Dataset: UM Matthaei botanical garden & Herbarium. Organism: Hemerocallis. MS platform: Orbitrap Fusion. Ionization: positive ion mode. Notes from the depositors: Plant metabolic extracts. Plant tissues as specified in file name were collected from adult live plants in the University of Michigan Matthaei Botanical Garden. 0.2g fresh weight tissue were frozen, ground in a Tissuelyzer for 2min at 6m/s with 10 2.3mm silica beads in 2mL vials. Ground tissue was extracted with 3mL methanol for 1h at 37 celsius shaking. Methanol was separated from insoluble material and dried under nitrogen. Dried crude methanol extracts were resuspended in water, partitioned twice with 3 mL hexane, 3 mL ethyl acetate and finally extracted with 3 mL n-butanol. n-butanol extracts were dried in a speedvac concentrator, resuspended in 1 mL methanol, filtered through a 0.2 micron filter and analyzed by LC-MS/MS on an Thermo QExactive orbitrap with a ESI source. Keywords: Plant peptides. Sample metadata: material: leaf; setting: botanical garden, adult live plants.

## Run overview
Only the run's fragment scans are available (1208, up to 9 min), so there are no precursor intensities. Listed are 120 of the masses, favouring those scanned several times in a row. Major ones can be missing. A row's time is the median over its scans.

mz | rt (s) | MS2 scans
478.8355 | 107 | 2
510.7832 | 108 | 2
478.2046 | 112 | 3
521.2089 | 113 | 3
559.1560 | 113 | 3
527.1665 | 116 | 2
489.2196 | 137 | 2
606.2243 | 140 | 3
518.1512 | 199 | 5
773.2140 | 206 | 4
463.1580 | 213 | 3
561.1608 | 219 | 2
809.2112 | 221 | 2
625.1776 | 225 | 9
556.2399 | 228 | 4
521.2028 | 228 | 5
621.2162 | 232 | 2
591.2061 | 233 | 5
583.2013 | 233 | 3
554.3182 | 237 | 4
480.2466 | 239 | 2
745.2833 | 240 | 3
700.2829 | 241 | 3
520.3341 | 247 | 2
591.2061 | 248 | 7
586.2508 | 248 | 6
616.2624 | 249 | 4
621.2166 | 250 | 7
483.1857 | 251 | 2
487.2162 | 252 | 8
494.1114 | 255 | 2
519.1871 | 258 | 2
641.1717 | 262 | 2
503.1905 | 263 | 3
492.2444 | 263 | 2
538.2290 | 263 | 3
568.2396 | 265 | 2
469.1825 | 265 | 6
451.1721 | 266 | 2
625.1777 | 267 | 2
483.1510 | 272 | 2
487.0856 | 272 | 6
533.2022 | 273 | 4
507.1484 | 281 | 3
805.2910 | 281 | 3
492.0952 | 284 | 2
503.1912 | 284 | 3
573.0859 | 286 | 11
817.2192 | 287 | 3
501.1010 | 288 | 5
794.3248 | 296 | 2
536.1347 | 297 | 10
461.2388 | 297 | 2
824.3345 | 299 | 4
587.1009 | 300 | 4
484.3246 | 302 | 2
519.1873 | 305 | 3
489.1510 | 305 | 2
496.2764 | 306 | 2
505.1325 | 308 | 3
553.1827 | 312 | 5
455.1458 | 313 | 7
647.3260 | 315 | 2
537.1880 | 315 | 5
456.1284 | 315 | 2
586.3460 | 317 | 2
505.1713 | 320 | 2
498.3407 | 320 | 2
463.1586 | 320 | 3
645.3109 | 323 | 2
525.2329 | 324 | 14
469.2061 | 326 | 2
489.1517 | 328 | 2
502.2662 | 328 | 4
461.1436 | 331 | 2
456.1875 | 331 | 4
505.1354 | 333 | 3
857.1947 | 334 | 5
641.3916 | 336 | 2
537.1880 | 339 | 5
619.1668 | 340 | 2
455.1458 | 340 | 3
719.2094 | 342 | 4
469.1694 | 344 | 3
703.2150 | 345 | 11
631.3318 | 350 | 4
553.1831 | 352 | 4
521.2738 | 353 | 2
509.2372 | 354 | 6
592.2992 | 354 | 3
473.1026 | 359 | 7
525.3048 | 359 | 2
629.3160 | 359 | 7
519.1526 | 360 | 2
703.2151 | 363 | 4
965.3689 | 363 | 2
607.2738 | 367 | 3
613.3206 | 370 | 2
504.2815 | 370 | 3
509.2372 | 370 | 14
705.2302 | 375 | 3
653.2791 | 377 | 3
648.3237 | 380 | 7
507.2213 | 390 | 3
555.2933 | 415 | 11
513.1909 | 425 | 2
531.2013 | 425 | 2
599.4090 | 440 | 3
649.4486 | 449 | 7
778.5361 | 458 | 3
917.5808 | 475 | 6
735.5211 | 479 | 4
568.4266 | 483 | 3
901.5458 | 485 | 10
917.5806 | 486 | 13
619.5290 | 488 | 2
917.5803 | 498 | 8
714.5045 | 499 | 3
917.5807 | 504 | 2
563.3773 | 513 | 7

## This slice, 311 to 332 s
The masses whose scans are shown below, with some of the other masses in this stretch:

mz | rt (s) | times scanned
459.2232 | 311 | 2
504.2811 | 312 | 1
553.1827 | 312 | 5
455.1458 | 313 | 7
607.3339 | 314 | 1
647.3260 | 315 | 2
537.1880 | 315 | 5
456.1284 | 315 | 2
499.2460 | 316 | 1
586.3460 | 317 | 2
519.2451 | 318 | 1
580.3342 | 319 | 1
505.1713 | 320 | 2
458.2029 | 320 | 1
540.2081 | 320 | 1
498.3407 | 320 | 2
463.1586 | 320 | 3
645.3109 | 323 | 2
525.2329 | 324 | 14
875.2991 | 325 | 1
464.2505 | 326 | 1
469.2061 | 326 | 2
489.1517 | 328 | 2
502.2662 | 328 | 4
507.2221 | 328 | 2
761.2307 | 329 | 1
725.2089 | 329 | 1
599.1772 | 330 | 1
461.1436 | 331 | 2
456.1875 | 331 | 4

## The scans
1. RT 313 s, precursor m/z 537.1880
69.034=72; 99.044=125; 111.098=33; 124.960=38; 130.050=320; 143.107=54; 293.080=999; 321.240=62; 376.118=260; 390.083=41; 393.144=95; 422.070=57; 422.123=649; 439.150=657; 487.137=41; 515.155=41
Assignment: Fragments with one fitting formula: 143.107 C8H15O2+, 130.050 C5H8NO3+, 99.044 C5H7O2+, 69.034 C4H5O+. Ranked ion formulas (unconfirmed): C28H29N2O9+, score 0.16.

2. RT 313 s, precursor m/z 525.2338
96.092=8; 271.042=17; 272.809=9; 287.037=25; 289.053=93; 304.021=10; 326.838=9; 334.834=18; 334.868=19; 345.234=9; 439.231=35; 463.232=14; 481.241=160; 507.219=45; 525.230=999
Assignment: Likely formula C24H38O11 ([M+Na]+, ion C24H38NaO11+).
Peak assignments: m/z 271.042 C9H12NaO8+ | m/z 287.037 C9H12NaO9+ | m/z 289.053 C9H14NaO9+ | m/z 439.231 C21H36NaO8+ | m/z 463.232 C23H36NaO8+ | m/z 481.241 C23H38NaO9+ | m/z 507.219 C24H36NaO10+ | m/z 525.230 C24H38NaO11+ precursor

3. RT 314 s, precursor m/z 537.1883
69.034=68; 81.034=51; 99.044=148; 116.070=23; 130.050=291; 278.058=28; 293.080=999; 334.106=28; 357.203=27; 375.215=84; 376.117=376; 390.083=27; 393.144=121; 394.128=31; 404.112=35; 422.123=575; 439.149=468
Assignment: Fragments with one fitting formula: 130.050 C5H8NO3+, 99.044 C5H7O2+, 81.034 C5H5O+, 69.034 C4H5O+. Ranked ion formulas (unconfirmed): C28H29N2O9+, score 0.09.

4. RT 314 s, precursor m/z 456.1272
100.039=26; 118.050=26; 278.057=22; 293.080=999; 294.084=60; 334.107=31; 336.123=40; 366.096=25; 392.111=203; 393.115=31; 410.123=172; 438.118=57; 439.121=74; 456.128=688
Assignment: Best ion formula, uncertain: C21H23NNaO9+. Another ion of the same compound would help confirm this.
Peak assignments: m/z 392.111 C20H19NNaO6+ | m/z 410.123 C20H21NNaO7+ | m/z 438.118 C21H21NNaO8+ | m/z 456.128 C21H23NNaO9+ precursor

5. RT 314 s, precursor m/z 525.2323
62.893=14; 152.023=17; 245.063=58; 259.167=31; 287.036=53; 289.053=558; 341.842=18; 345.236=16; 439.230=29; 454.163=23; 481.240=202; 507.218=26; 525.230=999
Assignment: Likely formula C24H38O11 ([M+Na]+, ion C24H38NaO11+).
Peak assignments: m/z 245.063 C8H14NaO7+ | m/z 259.167 C15H24NaO2+ | m/z 287.036 C9H12NaO9+ | m/z 289.053 C9H14NaO9+ | m/z 439.230 C21H36NaO8+ | m/z 481.240 C23H38NaO9+ | m/z 507.218 C24H36NaO10+ | m/z 525.230 C24H38NaO11+ precursor

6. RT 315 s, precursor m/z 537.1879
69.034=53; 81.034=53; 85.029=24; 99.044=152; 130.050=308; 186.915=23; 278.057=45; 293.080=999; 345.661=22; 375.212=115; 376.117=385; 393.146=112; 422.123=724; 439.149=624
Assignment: Fragments with one fitting formula: 130.050 C5H8NO3+, 99.044 C5H7O2+, 81.034 C5H5O+, 69.034 C4H5O+. Ranked ion formulas (unconfirmed): C28H29N2O9+, score 0.14.

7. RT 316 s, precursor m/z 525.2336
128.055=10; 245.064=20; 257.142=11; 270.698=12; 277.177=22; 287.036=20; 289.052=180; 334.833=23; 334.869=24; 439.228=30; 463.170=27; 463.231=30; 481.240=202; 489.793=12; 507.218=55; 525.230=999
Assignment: Likely formula C24H38O11 ([M+Na]+, ion C24H38NaO11+).
Peak assignments: m/z 245.064 C8H14NaO7+ | m/z 277.177 C15H26NaO3+ | m/z 287.036 C9H12NaO9+ | m/z 289.052 C9H14NaO9+ | m/z 463.231 C23H36NaO8+ | m/z 481.240 C23H38NaO9+ | m/z 507.218 C24H36NaO10+ | m/z 525.230 C24H38NaO11+ precursor

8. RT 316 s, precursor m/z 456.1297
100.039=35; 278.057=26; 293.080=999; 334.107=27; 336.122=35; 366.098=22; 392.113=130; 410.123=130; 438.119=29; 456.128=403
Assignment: Precursor ion composition C23H22NO9+; no structure assigned.
Peak assignments: m/z 293.080 C18H13O4+ | m/z 392.113 C22H18NO6+ | m/z 410.123 C22H20NO7+ | m/z 456.128 C23H22NO9+ precursor

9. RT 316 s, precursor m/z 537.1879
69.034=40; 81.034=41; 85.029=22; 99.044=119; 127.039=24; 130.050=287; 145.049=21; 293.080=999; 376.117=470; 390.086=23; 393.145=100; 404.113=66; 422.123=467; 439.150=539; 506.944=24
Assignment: Fragments with one fitting formula: 130.050 C5H8NO3+, 99.044 C5H7O2+. Ranked ion formulas (unconfirmed): C28H29N2O9+, score 0.13.

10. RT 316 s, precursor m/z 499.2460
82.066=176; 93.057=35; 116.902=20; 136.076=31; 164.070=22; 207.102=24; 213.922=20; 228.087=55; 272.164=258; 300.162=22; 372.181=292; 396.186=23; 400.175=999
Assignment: Fragments with one fitting formula: 82.066 C5H8N+. Ranked ion formulas (unconfirmed): C27H35N2O7+, score 0.10.

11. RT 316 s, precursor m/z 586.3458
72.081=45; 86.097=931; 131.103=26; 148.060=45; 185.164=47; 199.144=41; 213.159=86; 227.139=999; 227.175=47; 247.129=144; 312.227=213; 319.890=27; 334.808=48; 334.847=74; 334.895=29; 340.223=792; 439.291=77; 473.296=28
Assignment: Fragments with one fitting formula: 86.097 C5H12N+. Possible markers: 86.097 (leucine or isoleucine immonium).

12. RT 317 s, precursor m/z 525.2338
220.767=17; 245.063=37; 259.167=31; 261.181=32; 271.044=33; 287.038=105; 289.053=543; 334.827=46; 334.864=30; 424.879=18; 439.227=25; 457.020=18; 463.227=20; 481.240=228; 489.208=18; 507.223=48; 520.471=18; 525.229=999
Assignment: Likely formula C24H38O11 ([M+Na]+, ion C24H38NaO11+).
Peak assignments: m/z 245.063 C8H14NaO7+ | m/z 259.167 C15H24NaO2+ | m/z 271.044 C11H11O8+ | m/z 287.038 C9H12NaO9+ | m/z 289.053 C9H14NaO9+ | m/z 481.240 C23H38NaO9+ | m/z 507.223 C24H36NaO10+ | m/z 525.229 C24H38NaO11+ precursor

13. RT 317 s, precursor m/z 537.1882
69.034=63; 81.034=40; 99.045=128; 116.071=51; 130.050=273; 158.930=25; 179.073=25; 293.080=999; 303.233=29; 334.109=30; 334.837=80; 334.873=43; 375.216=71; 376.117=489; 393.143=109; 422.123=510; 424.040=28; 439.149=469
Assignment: Fragments with one fitting formula: 130.050 C5H8NO3+, 116.071 C5H10NO2+, 99.045 C5H7O2+, 69.034 C4H5O+. Ranked ion formulas (unconfirmed): C29H33N2O4S2+, score 0.11; C28H29N2O9+, score 0.09.

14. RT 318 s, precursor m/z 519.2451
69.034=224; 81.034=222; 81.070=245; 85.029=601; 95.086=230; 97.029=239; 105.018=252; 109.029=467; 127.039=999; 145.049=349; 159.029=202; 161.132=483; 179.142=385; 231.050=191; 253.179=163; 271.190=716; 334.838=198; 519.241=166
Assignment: Best ion formula, uncertain: C24H39O12+.
Peak assignments: m/z 69.034 C4H5O+ | m/z 81.034 C5H5O+ | m/z 81.070 C6H9+ | m/z 85.029 C4H5O2+ | m/z 95.086 C7H11+ | m/z 97.029 C5H5O2+ | m/z 105.018 C3H5O4+ | m/z 109.029 C6H5O2+ | m/z 127.039 C6H7O3+ | m/z 145.049 C6H9O4+ | m/z 159.029 C6H7O5+ | m/z 161.132 C12H17+ | m/z 179.142 C12H19O+ | m/z 231.050 C9H11O7+ | m/z 253.179 C15H25O3+ | m/z 271.190 C15H27O4+ | m/z 519.241 C24H39O12+ precursor

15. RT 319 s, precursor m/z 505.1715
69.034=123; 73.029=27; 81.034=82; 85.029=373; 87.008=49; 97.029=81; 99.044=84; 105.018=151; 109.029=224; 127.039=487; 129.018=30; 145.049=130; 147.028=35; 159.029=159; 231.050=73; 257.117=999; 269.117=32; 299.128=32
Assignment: Likely formula C25H28O11 ([M+H]+, ion C25H29O11+).
Peak assignments: m/z 69.034 C4H5O+ | m/z 81.034 C5H5O+ | m/z 85.029 C4H5O2+ | m/z 87.008 C3H3O3+ | m/z 97.029 C5H5O2+ | m/z 99.044 C5H7O2+ | m/z 105.018 C3H5O4+ | m/z 109.029 C6H5O2+ | m/z 127.039 C6H7O3+ | m/z 145.049 C6H9O4+ | m/z 159.029 C6H7O5+ | m/z 231.050 C9H11O7+ | m/z 257.117 C16H17O3+

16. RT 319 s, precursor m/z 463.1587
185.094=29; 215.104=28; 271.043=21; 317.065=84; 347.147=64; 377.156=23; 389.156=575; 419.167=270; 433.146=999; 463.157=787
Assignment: Likely formula C21H28O10 ([M+Na]+, ion C21H28NaO10+).
Peak assignments: m/z 317.065 C14H14NaO7+ | m/z 347.147 C17H24NaO6+ | m/z 389.156 C19H26NaO7+ | m/z 419.167 C20H28NaO8+ | m/z 433.146 C20H26NaO9+ | m/z 463.157 C21H28NaO10+ precursor

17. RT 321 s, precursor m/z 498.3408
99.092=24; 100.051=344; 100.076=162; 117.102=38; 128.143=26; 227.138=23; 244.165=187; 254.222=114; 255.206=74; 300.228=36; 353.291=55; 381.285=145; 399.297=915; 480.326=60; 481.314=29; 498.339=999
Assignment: Fragments with one fitting formula: 100.076 C5H10NO+.

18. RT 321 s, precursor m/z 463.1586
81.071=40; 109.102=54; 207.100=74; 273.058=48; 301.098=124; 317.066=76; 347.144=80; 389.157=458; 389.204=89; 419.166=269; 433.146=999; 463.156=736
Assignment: Likely formula C21H28O10 ([M+Na]+, ion C21H28NaO10+).
Peak assignments: m/z 81.071 C6H9+ | m/z 109.102 C8H13+ | m/z 207.100 C10H16NaO3+ | m/z 273.058 C9H14NaO8+ | m/z 389.157 C19H26NaO7+ | m/z 419.166 C20H28NaO8+ | m/z 433.146 C20H26NaO9+ | m/z 463.156 C21H28NaO10+ precursor

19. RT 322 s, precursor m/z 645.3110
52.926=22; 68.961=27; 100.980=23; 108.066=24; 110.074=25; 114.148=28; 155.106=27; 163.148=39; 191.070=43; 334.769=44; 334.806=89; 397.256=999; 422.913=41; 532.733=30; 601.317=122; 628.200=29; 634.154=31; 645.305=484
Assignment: Best ion formula, uncertain: C31H49O14+. Another ion of the same compound would help confirm this.

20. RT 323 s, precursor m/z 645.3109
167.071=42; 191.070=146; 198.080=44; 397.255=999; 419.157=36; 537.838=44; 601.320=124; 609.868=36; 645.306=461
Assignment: Best ion formula, uncertain: C31H49O14+. Another ion of the same compound would help confirm this.

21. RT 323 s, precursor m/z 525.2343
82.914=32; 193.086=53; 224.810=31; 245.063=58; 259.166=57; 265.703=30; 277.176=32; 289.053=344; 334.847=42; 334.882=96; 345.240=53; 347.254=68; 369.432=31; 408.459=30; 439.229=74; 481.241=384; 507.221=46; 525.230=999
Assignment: Likely formula C24H38O11 ([M+Na]+, ion C24H38NaO11+). A better scan would help confirm this.
Peak assignments: m/z 193.086 C11H13O3+ | m/z 245.063 C8H14NaO7+ | m/z 259.166 C15H24NaO2+ | m/z 289.053 C9H14NaO9+ | m/z 345.240 C20H34NaO3+ | m/z 347.254 C20H36NaO3+ | m/z 439.229 C21H36NaO8+ | m/z 481.241 C23H38NaO9+ | m/z 507.221 C24H36NaO10+ | m/z 525.230 C24H38NaO11+ precursor

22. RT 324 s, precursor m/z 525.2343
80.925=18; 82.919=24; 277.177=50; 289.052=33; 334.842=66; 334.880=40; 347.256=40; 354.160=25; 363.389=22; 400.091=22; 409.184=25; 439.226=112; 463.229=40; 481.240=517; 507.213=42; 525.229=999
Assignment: Likely formula C24H38O11 ([M+Na]+, ion C24H38NaO11+). A better scan would help confirm this.
Peak assignments: m/z 277.177 C15H26NaO3+ | m/z 289.052 C9H14NaO9+ | m/z 347.256 C20H36NaO3+ | m/z 409.184 C19H30NaO8+ | m/z 463.229 C23H36NaO8+ | m/z 481.240 C23H38NaO9+ | m/z 525.229 C24H38NaO11+ precursor

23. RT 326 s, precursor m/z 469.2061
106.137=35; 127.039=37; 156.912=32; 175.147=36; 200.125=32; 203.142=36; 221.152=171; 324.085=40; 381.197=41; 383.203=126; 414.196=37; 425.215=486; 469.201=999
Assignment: Mass differences fit CO2 to 425.215. Fragments with one fitting formula: 127.039 C6H7O3+.

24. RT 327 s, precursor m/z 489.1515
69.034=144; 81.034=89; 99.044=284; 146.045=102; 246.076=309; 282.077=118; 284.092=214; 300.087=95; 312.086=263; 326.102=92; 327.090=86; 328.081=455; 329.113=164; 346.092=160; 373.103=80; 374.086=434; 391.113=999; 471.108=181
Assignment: Fragments with one fitting formula: 99.044 C5H7O2+, 81.034 C5H5O+, 69.034 C4H5O+. Ranked ion formulas (unconfirmed): C23H25N2O10+, score 0.26.

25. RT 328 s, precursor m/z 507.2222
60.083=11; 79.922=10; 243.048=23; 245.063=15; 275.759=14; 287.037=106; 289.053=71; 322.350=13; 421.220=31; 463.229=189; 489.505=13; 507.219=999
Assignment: Likely formula C24H36O10 ([M+Na]+, ion C24H36NaO10+). Class: Prenol lipids. A better scan would help confirm this.
Peak assignments: m/z 243.048 C8H12NaO7+ | m/z 245.063 C8H14NaO7+ | m/z 287.037 C9H12NaO9+ | m/z 289.053 C9H14NaO9+ | m/z 421.220 C21H34NaO7+ | m/z 463.229 C23H36NaO8+ | m/z 507.219 C24H36NaO10+ precursor

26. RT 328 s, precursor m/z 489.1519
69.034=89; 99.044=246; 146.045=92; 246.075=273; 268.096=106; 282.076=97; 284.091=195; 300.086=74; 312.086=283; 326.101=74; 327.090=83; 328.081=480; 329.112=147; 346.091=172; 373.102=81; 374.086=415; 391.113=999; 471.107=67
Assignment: Fragments with one fitting formula: 99.044 C5H7O2+, 69.034 C4H5O+. Ranked ion formulas (unconfirmed): C23H25N2O10+, score 0.18.

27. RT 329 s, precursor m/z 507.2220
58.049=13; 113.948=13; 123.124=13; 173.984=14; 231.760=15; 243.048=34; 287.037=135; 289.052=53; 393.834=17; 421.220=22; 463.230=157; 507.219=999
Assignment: Likely formula C24H36O10 ([M+Na]+, ion C24H36NaO10+). Class: Prenol lipids. A better scan would help confirm this.
Peak assignments: m/z 243.048 C8H12NaO7+ | m/z 287.037 C9H12NaO9+ | m/z 289.052 C9H14NaO9+ | m/z 421.220 C21H34NaO7+ | m/z 463.230 C23H36NaO8+ | m/z 507.219 C24H36NaO10+ precursor

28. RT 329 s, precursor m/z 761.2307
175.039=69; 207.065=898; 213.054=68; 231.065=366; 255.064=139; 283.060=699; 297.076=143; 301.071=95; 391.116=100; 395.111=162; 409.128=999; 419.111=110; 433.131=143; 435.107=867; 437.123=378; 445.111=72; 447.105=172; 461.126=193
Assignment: Best ion formula, uncertain: C36H41O18+.
Peak assignments: m/z 175.039 C10H7O3+ | m/z 207.065 C11H11O4+ | m/z 213.054 C13H9O3+ | m/z 231.065 C13H11O4+ | m/z 283.060 C16H11O5+ | m/z 297.076 C17H13O5+ | m/z 301.071 C16H13O6+ | m/z 409.128 C23H21O7+ | m/z 419.111 C24H19O7+ | m/z 433.131 C25H21O7+ | m/z 435.107 C24H19O8+ | m/z 437.123 C24H21O8+ | m/z 447.105 C25H19O8+ | m/z 461.126 C26H21O8+

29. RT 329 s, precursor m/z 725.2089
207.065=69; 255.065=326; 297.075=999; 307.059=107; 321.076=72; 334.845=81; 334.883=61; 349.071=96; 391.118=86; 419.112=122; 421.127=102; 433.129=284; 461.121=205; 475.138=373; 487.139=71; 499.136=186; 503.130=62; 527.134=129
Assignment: Best ion formula, uncertain: C36H37O16+.
Peak assignments: m/z 207.065 C11H11O4+ | m/z 255.065 C15H11O4+ | m/z 297.075 C17H13O5+ | m/z 307.059 C18H11O5+ | m/z 321.076 C19H13O5+ | m/z 349.071 C20H13O6+ | m/z 391.118 C23H19O6+ | m/z 419.112 C24H19O7+ | m/z 421.127 C24H21O7+ | m/z 433.129 C25H21O7+ | m/z 461.121 C26H21O8+ | m/z 475.138 C27H23O8+ | m/z 487.139 C28H23O8+ | m/z 527.134 C30H23O9+

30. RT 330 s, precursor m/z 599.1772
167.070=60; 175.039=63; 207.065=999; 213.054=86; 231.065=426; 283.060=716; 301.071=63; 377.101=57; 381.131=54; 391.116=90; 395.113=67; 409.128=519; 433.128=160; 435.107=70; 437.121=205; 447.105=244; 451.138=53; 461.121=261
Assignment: Best ion formula, uncertain: C30H31O13+.
Peak assignments: m/z 167.070 C9H11O3+ | m/z 175.039 C10H7O3+ | m/z 207.065 C11H11O4+ | m/z 213.054 C13H9O3+ | m/z 231.065 C13H11O4+ | m/z 283.060 C16H11O5+ | m/z 301.071 C16H13O6+ | m/z 377.101 C22H17O6+ | m/z 391.116 C23H19O6+ | m/z 395.113 C22H19O7+ | m/z 409.128 C23H21O7+ | m/z 433.128 C25H21O7+ | m/z 435.107 C24H19O8+ | m/z 437.121 C24H21O8+ | m/z 451.138 C25H23O8+ | m/z 461.121 C26H21O8+

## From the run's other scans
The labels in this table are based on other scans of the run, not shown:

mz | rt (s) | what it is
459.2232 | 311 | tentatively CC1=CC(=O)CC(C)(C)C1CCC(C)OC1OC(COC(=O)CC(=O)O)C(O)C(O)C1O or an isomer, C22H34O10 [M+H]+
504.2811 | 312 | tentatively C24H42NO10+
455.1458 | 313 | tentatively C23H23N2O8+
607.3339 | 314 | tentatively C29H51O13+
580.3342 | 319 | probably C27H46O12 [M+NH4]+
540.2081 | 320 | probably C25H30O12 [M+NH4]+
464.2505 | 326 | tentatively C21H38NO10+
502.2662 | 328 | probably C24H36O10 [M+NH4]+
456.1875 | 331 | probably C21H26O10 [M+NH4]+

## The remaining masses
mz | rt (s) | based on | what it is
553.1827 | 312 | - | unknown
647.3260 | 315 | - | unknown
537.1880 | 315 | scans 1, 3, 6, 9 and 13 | unknown
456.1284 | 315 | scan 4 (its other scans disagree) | tentatively C21H23NNaO9+
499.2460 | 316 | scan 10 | unknown
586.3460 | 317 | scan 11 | unknown
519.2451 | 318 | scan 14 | tentatively C24H39O12+
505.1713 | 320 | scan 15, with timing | probably [M+H-H2O]+ of the molecule that gives 540.2081 (C25H30O12)
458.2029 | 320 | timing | probably [M+NH4]+ of the molecule that gives 463.1586 (C21H28O10)
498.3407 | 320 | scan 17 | unknown
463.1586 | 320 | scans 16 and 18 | probably C21H28O10 [M+Na]+
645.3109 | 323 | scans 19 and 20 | tentatively C31H49O14+
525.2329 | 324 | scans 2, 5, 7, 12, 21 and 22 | probably C24H38O11 [M+Na]+
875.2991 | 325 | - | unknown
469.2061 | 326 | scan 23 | unknown
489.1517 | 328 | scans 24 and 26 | unknown
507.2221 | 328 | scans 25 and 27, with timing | probably [M+Na]+ of the molecule that gives 502.2662 (C24H36O10)
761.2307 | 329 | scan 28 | tentatively C36H41O18+
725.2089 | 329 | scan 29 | tentatively C36H37O16+
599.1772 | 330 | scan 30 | tentatively C30H31O13+
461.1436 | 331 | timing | probably [M+Na]+ of the molecule that gives 456.1875 (C21H26O10)

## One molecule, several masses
- At 320 s, 2 masses probably come from one molecule, C25H30O12: 540.2081 [M+NH4]+ and 505.1713 [M+H-H2O]+.
- At 320 s, 2 masses probably come from one molecule, C21H28O10: 463.1586 [M+Na]+ and 458.2029 [M+NH4]+.
- At 328 s, 2 masses probably come from one molecule, C24H36O10: 502.2662 [M+NH4]+ and 507.2221 [M+Na]+.
- At 331 s, 2 masses probably come from one molecule, C21H26O10: 456.1875 [M+NH4]+ and 461.1436 [M+Na]+.